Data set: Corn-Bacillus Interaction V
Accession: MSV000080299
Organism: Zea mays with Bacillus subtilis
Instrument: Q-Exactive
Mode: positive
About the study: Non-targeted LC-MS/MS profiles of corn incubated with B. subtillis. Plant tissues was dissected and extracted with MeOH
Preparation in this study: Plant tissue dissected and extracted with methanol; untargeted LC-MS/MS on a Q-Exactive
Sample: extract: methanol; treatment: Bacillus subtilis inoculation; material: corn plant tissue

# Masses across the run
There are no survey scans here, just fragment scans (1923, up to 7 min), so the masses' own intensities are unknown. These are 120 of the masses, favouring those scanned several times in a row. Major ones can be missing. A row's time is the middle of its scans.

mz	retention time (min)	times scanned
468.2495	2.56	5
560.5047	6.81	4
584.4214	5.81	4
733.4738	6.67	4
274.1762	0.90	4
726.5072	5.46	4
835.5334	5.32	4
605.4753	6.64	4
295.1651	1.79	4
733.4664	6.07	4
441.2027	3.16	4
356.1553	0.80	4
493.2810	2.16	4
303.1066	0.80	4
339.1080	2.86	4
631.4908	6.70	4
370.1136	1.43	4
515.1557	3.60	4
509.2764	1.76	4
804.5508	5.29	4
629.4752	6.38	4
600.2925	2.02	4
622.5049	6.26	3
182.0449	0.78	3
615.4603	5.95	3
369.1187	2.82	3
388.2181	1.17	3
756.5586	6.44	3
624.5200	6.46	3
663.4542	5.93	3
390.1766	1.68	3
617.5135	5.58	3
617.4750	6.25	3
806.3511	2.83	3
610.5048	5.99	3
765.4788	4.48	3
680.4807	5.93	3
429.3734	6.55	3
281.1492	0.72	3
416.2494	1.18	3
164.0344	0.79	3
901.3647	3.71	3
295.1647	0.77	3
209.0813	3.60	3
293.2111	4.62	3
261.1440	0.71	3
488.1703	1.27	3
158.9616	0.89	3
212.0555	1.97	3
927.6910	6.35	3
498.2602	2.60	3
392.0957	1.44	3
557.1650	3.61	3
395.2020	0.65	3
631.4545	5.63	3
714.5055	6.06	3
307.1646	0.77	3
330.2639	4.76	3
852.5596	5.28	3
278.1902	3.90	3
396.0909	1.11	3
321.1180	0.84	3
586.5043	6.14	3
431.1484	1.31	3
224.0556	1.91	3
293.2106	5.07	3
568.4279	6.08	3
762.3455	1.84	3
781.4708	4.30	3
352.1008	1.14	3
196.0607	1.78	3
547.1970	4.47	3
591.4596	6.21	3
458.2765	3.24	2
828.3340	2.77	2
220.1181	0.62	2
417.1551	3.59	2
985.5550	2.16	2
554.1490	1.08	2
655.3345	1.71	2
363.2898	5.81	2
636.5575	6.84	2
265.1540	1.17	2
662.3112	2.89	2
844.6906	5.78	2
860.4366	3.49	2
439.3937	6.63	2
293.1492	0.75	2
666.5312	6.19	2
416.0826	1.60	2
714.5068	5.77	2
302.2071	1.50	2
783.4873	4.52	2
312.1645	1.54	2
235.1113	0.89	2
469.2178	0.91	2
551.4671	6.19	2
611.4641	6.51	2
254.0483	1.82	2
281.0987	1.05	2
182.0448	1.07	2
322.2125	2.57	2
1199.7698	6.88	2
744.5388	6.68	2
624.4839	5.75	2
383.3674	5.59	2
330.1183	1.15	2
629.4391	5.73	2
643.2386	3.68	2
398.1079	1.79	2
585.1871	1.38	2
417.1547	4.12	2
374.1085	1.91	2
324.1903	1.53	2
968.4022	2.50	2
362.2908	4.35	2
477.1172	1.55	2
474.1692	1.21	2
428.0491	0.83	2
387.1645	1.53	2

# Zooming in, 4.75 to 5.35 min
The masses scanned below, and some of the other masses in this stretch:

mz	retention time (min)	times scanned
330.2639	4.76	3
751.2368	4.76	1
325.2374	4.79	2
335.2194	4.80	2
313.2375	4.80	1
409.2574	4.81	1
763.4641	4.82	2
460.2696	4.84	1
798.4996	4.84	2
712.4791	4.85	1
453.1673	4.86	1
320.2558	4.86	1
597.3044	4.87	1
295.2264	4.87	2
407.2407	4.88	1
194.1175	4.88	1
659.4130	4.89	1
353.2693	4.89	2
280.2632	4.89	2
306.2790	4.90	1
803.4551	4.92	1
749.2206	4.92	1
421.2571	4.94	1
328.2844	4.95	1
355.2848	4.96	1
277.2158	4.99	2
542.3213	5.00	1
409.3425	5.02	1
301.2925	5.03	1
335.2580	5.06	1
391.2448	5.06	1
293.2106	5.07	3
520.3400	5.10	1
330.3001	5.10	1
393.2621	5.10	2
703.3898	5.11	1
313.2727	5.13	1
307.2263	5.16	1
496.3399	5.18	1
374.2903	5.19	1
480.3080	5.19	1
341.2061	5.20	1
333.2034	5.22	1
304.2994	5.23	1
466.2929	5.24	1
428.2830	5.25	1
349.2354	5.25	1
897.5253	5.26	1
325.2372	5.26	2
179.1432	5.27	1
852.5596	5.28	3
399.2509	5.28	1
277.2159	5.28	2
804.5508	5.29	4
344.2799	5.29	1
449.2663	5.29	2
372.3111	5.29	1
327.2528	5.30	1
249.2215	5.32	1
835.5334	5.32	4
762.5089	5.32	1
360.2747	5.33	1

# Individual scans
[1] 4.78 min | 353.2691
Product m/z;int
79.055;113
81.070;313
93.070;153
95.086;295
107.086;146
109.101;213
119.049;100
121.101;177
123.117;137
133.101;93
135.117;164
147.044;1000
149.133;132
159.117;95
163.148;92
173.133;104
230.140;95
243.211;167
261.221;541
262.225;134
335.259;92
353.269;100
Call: Ion C21H37O4+, likely [M+H]+ of C21H36O4; structure open. (p = 0.94).
Assigned peaks: 79.055: C6H7+ | 81.070: C6H9+ | 93.070: C7H9+ | 95.086: C7H11+ | 107.086: C8H11+ | 109.101: C8H13+ | 119.049: C8H7O+ | 121.101: C9H13+ | 123.117: C9H15+ | 133.101: C10H13+ | 135.117: C10H15+ | 147.044: C9H7O2+ | 149.133: C11H17+ | 159.117: C12H15+ | 163.148: C12H19+ loss of C9H18O4 | 173.133: C13H17+ | 243.211: C18H27+ | 261.221: C18H29O+ loss of C3H8O3 | 335.259: C21H35O3+ loss of H2O | 353.269: C21H37O4+ precursor

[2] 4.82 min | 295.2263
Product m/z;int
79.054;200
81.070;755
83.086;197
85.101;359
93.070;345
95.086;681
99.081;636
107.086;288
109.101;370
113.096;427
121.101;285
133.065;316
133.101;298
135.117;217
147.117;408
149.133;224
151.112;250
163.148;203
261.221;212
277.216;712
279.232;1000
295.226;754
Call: Composition C18H31O3+; not identified further. (p = 1.00).
Assigned peaks: 79.054: C6H7+ | 81.070: C6H9+ | 83.086: C6H11+ | 85.101: C6H13+ | 93.070: C7H9+ | 95.086: C7H11+ | 99.081: C6H11O+ loss of C12H20O2 | 107.086: C8H11+ loss of C10H20O3 | 109.101: C8H13+ loss of C10H18O3 | 113.096: C7H13O+ loss of C11H18O2 | 121.101: C9H13+ loss of C9H18O3 | 133.065: C9H9O+ | 133.101: C10H13+ loss of C8H18O3 | 135.117: C10H15+ loss of C8H16O3 | 147.117: C11H15+ loss of C7H16O3 | 149.133: C11H17+ loss of C7H14O3 | 151.112: C10H15O+ loss of C8H16O2 | 163.148: C12H19+ loss of C6H12O3 | 277.216: C18H29O2+ loss of H2O | 295.226: C18H31O3+ precursor

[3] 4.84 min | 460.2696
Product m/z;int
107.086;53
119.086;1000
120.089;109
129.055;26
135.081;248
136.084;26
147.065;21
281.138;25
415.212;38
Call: Best ion formula, uncertain: C26H38NO6+. This scan alone may not settle the call. (p = 0.79).
Assigned peaks: 107.086: C8H11+ | 119.086: C9H11+ | 135.081: C9H11O+

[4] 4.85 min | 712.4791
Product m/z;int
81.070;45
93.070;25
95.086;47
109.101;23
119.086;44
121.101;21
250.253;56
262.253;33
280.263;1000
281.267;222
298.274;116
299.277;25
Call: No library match. Tentative formulas, best first: C42H66NO8+ 0.23.

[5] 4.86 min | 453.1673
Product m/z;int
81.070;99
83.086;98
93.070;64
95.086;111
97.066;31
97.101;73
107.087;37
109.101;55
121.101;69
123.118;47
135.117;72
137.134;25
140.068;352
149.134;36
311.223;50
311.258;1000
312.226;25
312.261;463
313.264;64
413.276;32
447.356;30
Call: Best ion formula, uncertain: C24H30KO6+. This scan alone may not settle the call. Much of the strong signal is not assigned to this ion.

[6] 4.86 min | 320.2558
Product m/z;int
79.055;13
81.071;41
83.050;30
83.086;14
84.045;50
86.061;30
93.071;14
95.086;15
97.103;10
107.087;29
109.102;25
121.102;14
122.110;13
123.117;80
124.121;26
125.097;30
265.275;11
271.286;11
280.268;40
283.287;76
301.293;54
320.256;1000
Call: Best ion formula, uncertain: C18H35NNaO2+. Another ion of the same compound would help confirm this. (p = 0.72).
Assigned peaks: 79.055: C6H7+ | 81.071: C6H9+ | 83.050: C5H7O+ | 83.086: C6H11+ | 84.045: C4H6NO+ | 86.061: C4H8NO+ | 93.071: C7H9+ | 95.086: C7H11+ | 109.102: C8H13+ | 123.117: C9H15+ loss of C9H20NNaO2 | 320.256: C18H35NNaO2+ precursor

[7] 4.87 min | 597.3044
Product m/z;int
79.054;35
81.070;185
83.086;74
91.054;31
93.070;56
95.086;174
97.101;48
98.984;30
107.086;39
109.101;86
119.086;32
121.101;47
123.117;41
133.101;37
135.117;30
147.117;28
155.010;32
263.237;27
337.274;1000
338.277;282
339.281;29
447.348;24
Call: A weak lead: LPI 18:2, C27H49O12P, [M+H]+. (p = 0.65).
Assigned peaks: 81.070: C6H9+ | 83.086: C6H11+ | 93.070: C7H9+ | 95.086: C7H11+ | 97.101: C7H13+ | 109.101: C8H13+ | 121.101: C9H13+ | 123.117: C9H15+ | 337.274: C21H37O3+

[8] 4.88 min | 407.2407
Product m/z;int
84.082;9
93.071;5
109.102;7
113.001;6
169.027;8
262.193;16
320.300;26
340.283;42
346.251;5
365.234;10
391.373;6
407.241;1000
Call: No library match. No formula scored well. By mass alone: 109.102 C8H13+, 93.071 C7H9+, 84.082 C5H10N+.

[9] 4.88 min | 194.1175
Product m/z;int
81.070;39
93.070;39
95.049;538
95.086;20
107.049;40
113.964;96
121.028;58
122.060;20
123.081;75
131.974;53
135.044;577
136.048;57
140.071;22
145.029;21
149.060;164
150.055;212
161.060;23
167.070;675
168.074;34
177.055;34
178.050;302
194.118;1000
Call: Composition C11H16NO2+; not identified further. (p = 0.97).
Assigned peaks: 81.070: C6H9+ loss of C5H7NO2 | 93.070: C7H9+ loss of C4H7NO2 | 95.049: C6H7O+ loss of C5H9NO | 107.049: C7H7O+ loss of C4H9NO | 121.028: C7H5O2+ loss of C4H11N | 123.081: C8H11O+ loss of C3H5NO | 135.044: C8H7O2+ loss of C3H9N | 149.060: C9H9O2+ loss of C2H7N | 150.055: C8H8NO2+ loss of C3H8 | 194.118: C11H16NO2+ precursor

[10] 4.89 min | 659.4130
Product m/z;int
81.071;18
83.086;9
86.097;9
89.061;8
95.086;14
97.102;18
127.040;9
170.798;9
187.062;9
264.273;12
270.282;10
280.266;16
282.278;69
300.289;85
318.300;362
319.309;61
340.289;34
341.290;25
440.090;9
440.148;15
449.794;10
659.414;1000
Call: Best ion formula, uncertain: C36H60NaO9+. Another ion of the same compound would help confirm this.

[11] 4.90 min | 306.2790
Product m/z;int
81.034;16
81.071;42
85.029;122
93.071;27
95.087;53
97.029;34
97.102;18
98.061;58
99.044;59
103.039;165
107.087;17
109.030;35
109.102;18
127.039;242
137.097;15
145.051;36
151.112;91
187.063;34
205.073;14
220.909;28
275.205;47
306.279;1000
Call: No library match. No formula scored well. By mass alone: 137.097 C9H13O+, 103.039 C4H7O3+, 99.044 C5H7O2+, 97.102 C7H13+, 97.029 C5H5O2+, 93.071 C7H9+, 85.029 C4H5O2+, 81.071 C6H9+, 81.034 C5H5O+.

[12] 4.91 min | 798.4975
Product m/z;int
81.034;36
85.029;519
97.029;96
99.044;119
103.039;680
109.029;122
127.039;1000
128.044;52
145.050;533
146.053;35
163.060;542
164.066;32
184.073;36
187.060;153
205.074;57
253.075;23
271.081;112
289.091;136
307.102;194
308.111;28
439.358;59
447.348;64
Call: Ion C42H72NO13+, likely [M+NH4]+ of C42H68O13; structure open. (p = 0.89).
Assigned peaks: 85.029: C4H5O2+ | 97.029: C5H5O2+ | 99.044: C5H7O2+ | 103.039: C4H7O3+ | 109.029: C6H5O2+ | 127.039: C6H7O3+ | 145.050: C6H9O4+ | 163.060: C6H11O5+ | 187.060: C8H11O5+ | 271.081: C12H15O7+ | 289.091: C12H17O8+ | 307.102: C12H19O9+ | 439.358: C30H47O2+ | 447.348: C28H47O4+

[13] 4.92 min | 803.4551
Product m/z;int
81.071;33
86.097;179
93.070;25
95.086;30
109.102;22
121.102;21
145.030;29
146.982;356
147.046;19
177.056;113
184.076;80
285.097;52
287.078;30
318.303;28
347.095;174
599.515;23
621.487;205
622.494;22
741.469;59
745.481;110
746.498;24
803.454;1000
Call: Elutes with scan 12, and the two masses fit one molecule, C42H68O13, as [M+NH4]+ there and [M+Na]+ here. From this scan alone: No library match. No formula scored well. By mass alone: 121.102 C9H13+, 95.086 C7H11+, 93.070 C7H9+, 86.097 C5H12N+, 81.071 C6H9+.

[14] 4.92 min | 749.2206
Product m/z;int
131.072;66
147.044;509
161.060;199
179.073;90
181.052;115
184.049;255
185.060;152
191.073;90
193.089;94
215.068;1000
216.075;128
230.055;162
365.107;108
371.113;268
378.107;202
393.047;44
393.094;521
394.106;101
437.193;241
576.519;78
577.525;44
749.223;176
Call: Ion C40H38NaO13+, likely [M+Na]+ of C40H38O13; structure open. (p = 0.80).
Assigned peaks: 147.044: C9H7O2+ | 161.060: C10H9O2+ | 184.049: C10H9NaO2+• | 185.060: C12H9O2+ | 215.068: C11H12NaO3+ | 216.075: C11H13NaO3+• | 230.055: C11H11NaO4+• | 371.113: C20H19O7+ | 378.107: C20H19NaO6+• | 393.047: C17H13O11+ | 393.094: C20H18NaO7+ | 394.106: C22H18O7+• | 437.193: C24H30NaO6+ | 749.223: C40H38NaO13+ precursor

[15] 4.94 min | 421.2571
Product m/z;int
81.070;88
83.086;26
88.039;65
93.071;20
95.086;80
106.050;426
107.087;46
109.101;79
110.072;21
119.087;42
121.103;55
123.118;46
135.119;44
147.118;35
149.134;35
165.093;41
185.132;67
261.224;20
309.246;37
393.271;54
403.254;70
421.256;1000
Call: Best ion formula, uncertain: C24H37O6+. This scan alone may not settle the call.

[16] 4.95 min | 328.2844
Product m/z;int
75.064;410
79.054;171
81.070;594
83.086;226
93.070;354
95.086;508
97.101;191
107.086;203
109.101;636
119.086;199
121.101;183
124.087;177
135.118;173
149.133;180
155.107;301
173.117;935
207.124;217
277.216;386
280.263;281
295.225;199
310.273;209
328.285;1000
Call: Composition C19H38NO3+; not identified further. This scan alone may not settle the call. (p = 0.97).
Assigned peaks: 79.054: C6H7+ | 81.070: C6H9+ | 83.086: C6H11+ | 93.070: C7H9+ | 95.086: C7H11+ | 97.101: C7H13+ | 107.086: C8H11+ | 109.101: C8H13+ | 119.086: C9H11+ | 121.101: C9H13+ | 149.133: C11H17+ | 155.107: C9H15O2+ loss of C10H23NO | 173.117: C9H17O3+ loss of C10H21N | 280.263: C18H34NO+ loss of CH4O2 | 310.273: C19H36NO2+ loss of H2O | 328.285: C19H38NO3+ precursor

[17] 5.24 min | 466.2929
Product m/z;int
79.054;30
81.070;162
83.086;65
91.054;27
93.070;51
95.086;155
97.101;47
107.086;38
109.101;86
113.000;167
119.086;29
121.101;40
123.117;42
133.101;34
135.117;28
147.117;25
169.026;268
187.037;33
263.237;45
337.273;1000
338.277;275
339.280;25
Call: Tentatively CCCCCC=CCC=CCCCCCCCC(=O)OCC(O)COP(=O)(O)OC or a related isomer (C22H41O7P, [M+NH4]+). (p = 0.52). Likely class: Glycerophospholipids.
Assigned peaks: 81.070: C6H9+ | 83.086: C6H11+ | 93.070: C7H9+ | 95.086: C7H11+ | 97.101: C7H13+ | 109.101: C8H13+ | 113.000: CH6O4P+ | 121.101: C9H13+ | 123.117: C9H15+ | 169.026: C4H10O5P+ | 263.237: C18H31O+ | 337.273: C21H37O3+

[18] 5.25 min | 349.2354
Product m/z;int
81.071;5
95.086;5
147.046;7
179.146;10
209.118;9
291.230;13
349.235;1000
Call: Best ion formula, uncertain: C19H34NaO4+. (p = 0.68).
Assigned peaks: 81.071: C6H9+ | 95.086: C7H11+ | 209.118: C12H17O3+ | 291.230: C17H32NaO2+ loss of C2H2O2 | 349.235: C19H34NaO4+ precursor

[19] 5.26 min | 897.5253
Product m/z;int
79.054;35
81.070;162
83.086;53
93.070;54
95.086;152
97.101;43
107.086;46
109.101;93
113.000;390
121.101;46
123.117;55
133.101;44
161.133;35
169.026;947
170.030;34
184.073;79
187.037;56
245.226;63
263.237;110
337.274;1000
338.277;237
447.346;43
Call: Appears at about the same time as scan 17, and the two masses fit one molecule, C22H41O7P, as [M+NH4]+ there and [2M+H]+ here. So this ion is probably C44H83O14P2+.
Assigned peaks: 81.070: C6H9+ | 83.086: C6H11+ | 93.070: C7H9+ | 95.086: C7H11+ | 97.101: C7H13+ | 107.086: C8H11+ | 109.101: C8H13+ | 113.000: CH6O4P+ | 121.101: C9H13+ | 123.117: C9H15+ | 133.101: C10H13+ | 169.026: C4H10O5P+ | 187.037: C4H12O6P+ | 245.226: C18H29+ | 263.237: C18H31O+ | 337.274: C21H37O3+ | 447.346: C28H47O4+

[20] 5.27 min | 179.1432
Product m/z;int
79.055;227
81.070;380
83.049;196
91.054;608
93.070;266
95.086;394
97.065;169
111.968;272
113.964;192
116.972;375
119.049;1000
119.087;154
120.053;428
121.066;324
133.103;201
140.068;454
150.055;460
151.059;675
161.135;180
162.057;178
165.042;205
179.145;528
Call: Composition C12H19O+; not identified further. This scan alone may not settle the call.

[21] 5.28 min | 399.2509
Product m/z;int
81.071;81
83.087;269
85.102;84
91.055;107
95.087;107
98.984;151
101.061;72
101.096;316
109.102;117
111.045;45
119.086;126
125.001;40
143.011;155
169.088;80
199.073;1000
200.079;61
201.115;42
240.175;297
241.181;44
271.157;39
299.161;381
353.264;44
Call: Likely Tri(butoxyethyl)phosphate, CCCCOCCOP(=O)(OCCOCCCC)OCCOCCCC (C18H39O7P, [M+H]+). (p = 0.88). Likely class: Organic phosphoric acids and derivatives.
Chance of each structure for C18H39O7P [M+H]+: Tri(butoxyethyl)phosphate, CCCCOCCOP(=O)(OCCOCCCC)OCCOCCCC, p=88% | none of these, p=12%
Assigned peaks: 81.071: C6H9+ | 83.087: C6H11+ | 85.102: C6H13+ | 95.087: C7H11+ | 98.984: H4O4P+ | 101.061: C5H9O2+ | 101.096: C6H13O+ (piece *CCOCCCC) | 111.045: C6H7O2+ | 119.086: C9H11+ | 125.001: C2H6O4P+ | 143.011: C2H8O5P+ | 199.073: C6H16O5P+ | 299.161: C12H28O6P+ (piece *OP(=O)(OCCOCCCC)OCCOCCCC)

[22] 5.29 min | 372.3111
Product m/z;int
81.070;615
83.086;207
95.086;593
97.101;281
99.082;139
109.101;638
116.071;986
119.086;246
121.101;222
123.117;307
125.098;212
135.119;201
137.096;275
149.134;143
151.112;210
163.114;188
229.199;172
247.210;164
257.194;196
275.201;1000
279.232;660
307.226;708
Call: Composition C21H42NO4+; not identified further. (p = 0.98).
Assigned peaks: 81.070: C6H9+ | 83.086: C6H11+ | 95.086: C7H11+ | 97.101: C7H13+ | 99.082: C6H11O+ | 109.101: C8H13+ | 119.086: C9H11+ | 121.101: C9H13+ | 123.117: C9H15+ | 137.096: C9H13O+ | 151.112: C10H15O+ | 279.232: C18H31O2+

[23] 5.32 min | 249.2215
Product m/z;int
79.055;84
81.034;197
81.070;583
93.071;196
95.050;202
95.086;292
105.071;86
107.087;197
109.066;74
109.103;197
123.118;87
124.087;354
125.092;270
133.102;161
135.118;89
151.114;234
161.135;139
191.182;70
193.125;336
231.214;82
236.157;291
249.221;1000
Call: Composition C17H29O+; not identified further.

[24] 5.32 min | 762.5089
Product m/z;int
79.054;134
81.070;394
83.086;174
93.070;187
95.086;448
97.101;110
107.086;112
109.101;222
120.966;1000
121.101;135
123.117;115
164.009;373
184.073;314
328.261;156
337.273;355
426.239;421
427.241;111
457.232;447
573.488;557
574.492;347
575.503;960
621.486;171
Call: Best ion formula, uncertain: C41H74NNaO8P+. This scan alone may not settle the call. (p = 0.57).
Assigned peaks: 79.054: C6H7+ | 81.070: C6H9+ | 83.086: C6H11+ | 93.070: C7H9+ | 95.086: C7H11+ | 97.101: C7H13+ | 107.086: C8H11+ | 109.101: C8H13+ | 121.101: C9H13+ | 123.117: C9H15+ | 164.009: C2H8NNaO4P+ | 328.261: C20H35NNaO+ | 457.232: C21H39NaO7P+ | 621.486: C39H66NaO4+ loss of C2H8NO4P

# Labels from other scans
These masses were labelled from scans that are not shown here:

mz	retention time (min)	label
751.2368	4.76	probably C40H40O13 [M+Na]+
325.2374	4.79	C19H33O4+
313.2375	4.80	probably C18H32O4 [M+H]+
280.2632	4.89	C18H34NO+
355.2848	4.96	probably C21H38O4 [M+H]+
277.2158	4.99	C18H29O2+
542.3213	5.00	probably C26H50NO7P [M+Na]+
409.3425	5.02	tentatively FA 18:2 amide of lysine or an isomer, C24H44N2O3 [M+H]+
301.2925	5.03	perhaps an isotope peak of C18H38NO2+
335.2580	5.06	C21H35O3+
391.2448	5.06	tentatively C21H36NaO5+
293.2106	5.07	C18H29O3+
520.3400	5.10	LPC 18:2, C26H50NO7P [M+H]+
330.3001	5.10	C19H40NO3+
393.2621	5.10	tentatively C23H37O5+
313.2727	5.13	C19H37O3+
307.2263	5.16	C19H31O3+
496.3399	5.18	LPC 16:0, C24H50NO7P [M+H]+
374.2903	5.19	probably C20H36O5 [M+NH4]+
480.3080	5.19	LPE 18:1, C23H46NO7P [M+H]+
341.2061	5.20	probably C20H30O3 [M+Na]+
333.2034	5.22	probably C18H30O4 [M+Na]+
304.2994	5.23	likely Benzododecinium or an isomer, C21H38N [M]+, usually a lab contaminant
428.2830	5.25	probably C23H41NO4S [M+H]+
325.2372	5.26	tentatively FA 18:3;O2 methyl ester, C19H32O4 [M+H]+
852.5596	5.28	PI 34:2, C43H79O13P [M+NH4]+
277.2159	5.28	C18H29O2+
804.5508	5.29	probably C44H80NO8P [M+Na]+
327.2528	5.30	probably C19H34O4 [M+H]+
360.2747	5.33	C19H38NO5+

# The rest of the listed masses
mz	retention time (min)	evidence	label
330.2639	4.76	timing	probably [M+NH4]+ of the molecule that gives 313.2375 (C18H32O4)
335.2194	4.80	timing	probably [M+Na]+ of the molecule that gives 313.2375 (C18H32O4)
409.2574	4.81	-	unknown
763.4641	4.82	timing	probably [M+H-H2O]+ of the molecule that gives 798.4996 (C42H68O13)
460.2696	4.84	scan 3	tentatively C26H38NO6+
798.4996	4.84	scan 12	probably C42H68O13 [M+NH4]+
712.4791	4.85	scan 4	unknown
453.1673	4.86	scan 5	tentatively C24H30KO6+ (the spectrum may be mixed)
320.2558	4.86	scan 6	tentatively C18H35NNaO2+
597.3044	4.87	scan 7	tentatively LPI 18:2, C27H49O12P [M+H]+
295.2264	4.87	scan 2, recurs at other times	C18H31O3+ (perhaps background, or a peak's tail)
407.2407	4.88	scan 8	unknown
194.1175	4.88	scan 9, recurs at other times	C11H16NO2+ (perhaps background, or a peak's tail)
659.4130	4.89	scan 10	tentatively C36H60NaO9+
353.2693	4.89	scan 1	probably C21H36O4 [M+H]+
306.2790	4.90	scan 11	unknown
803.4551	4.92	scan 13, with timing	probably [M+Na]+ of the molecule that gives 798.4996 (C42H68O13)
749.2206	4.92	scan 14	probably C40H38O13 [M+Na]+
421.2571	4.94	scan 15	tentatively C24H37O6+
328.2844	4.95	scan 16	probably C19H38NO3+
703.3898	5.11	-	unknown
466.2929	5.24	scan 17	tentatively CCCCCC=CCC=CCCCCCCCC(=O)OCC(O)COP(=O)(O)OC or an isomer, C22H41O7P [M+NH4]+
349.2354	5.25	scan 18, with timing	probably [M+Na]+ of the molecule that gives 327.2528 (C19H34O4)
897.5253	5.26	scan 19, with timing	probably [2M+H]+ of the molecule that gives 466.2929 (tentatively CCCCCC=CCC=CCCCCCCCC(=O)OCC(O)COP(=O)(O)OC or an isomer)
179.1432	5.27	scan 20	probably C12H19O+
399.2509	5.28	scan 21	likely Tri(butoxyethyl)phosphate, C18H39O7P [M+H]+, usually a lab contaminant
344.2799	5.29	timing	probably [M+NH4]+ of the molecule that gives 327.2528 (C19H34O4)
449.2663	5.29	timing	probably [M+H]+ of the molecule that gives 466.2929 (tentatively CCCCCC=CCC=CCCCCCCCC(=O)OCC(O)COP(=O)(O)OC or an isomer)
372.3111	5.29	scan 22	C21H42NO4+
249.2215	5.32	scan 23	probably C17H29O+
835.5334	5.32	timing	probably [M+H]+ of the molecule that gives 852.5596 (PI 34:2)
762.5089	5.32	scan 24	tentatively C41H74NNaO8P+

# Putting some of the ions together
- At 4.80 min, 3 masses probably come from one molecule, C18H32O4: 313.2375 [M+H]+, 335.2194 [M+Na]+ and 330.2639 [M+NH4]+.
- At 4.84 min, 3 masses probably come from one molecule, C42H68O13: 798.4996 [M+NH4]+, 803.4551 [M+Na]+ and 763.4641 [M+H-H2O]+.
- At 5.24 min, 3 masses probably come from one molecule, tentatively CCCCCC=CCC=CCCCCCCCC(=O)OCC(O)COP(=O)(O)OC or an isomer (C22H41O7P): 466.2929 [M+NH4]+, 449.2663 [M+H]+ and 897.5253 [2M+H]+.
- At 5.28 min, 2 masses probably come from one molecule, PI 34:2 (C43H79O13P): 852.5596 [M+NH4]+ and 835.5334 [M+H]+.
- At 5.30 min, 3 masses probably come from one molecule, C19H34O4: 327.2528 [M+H]+, 349.2354 [M+Na]+ and 344.2799 [M+NH4]+.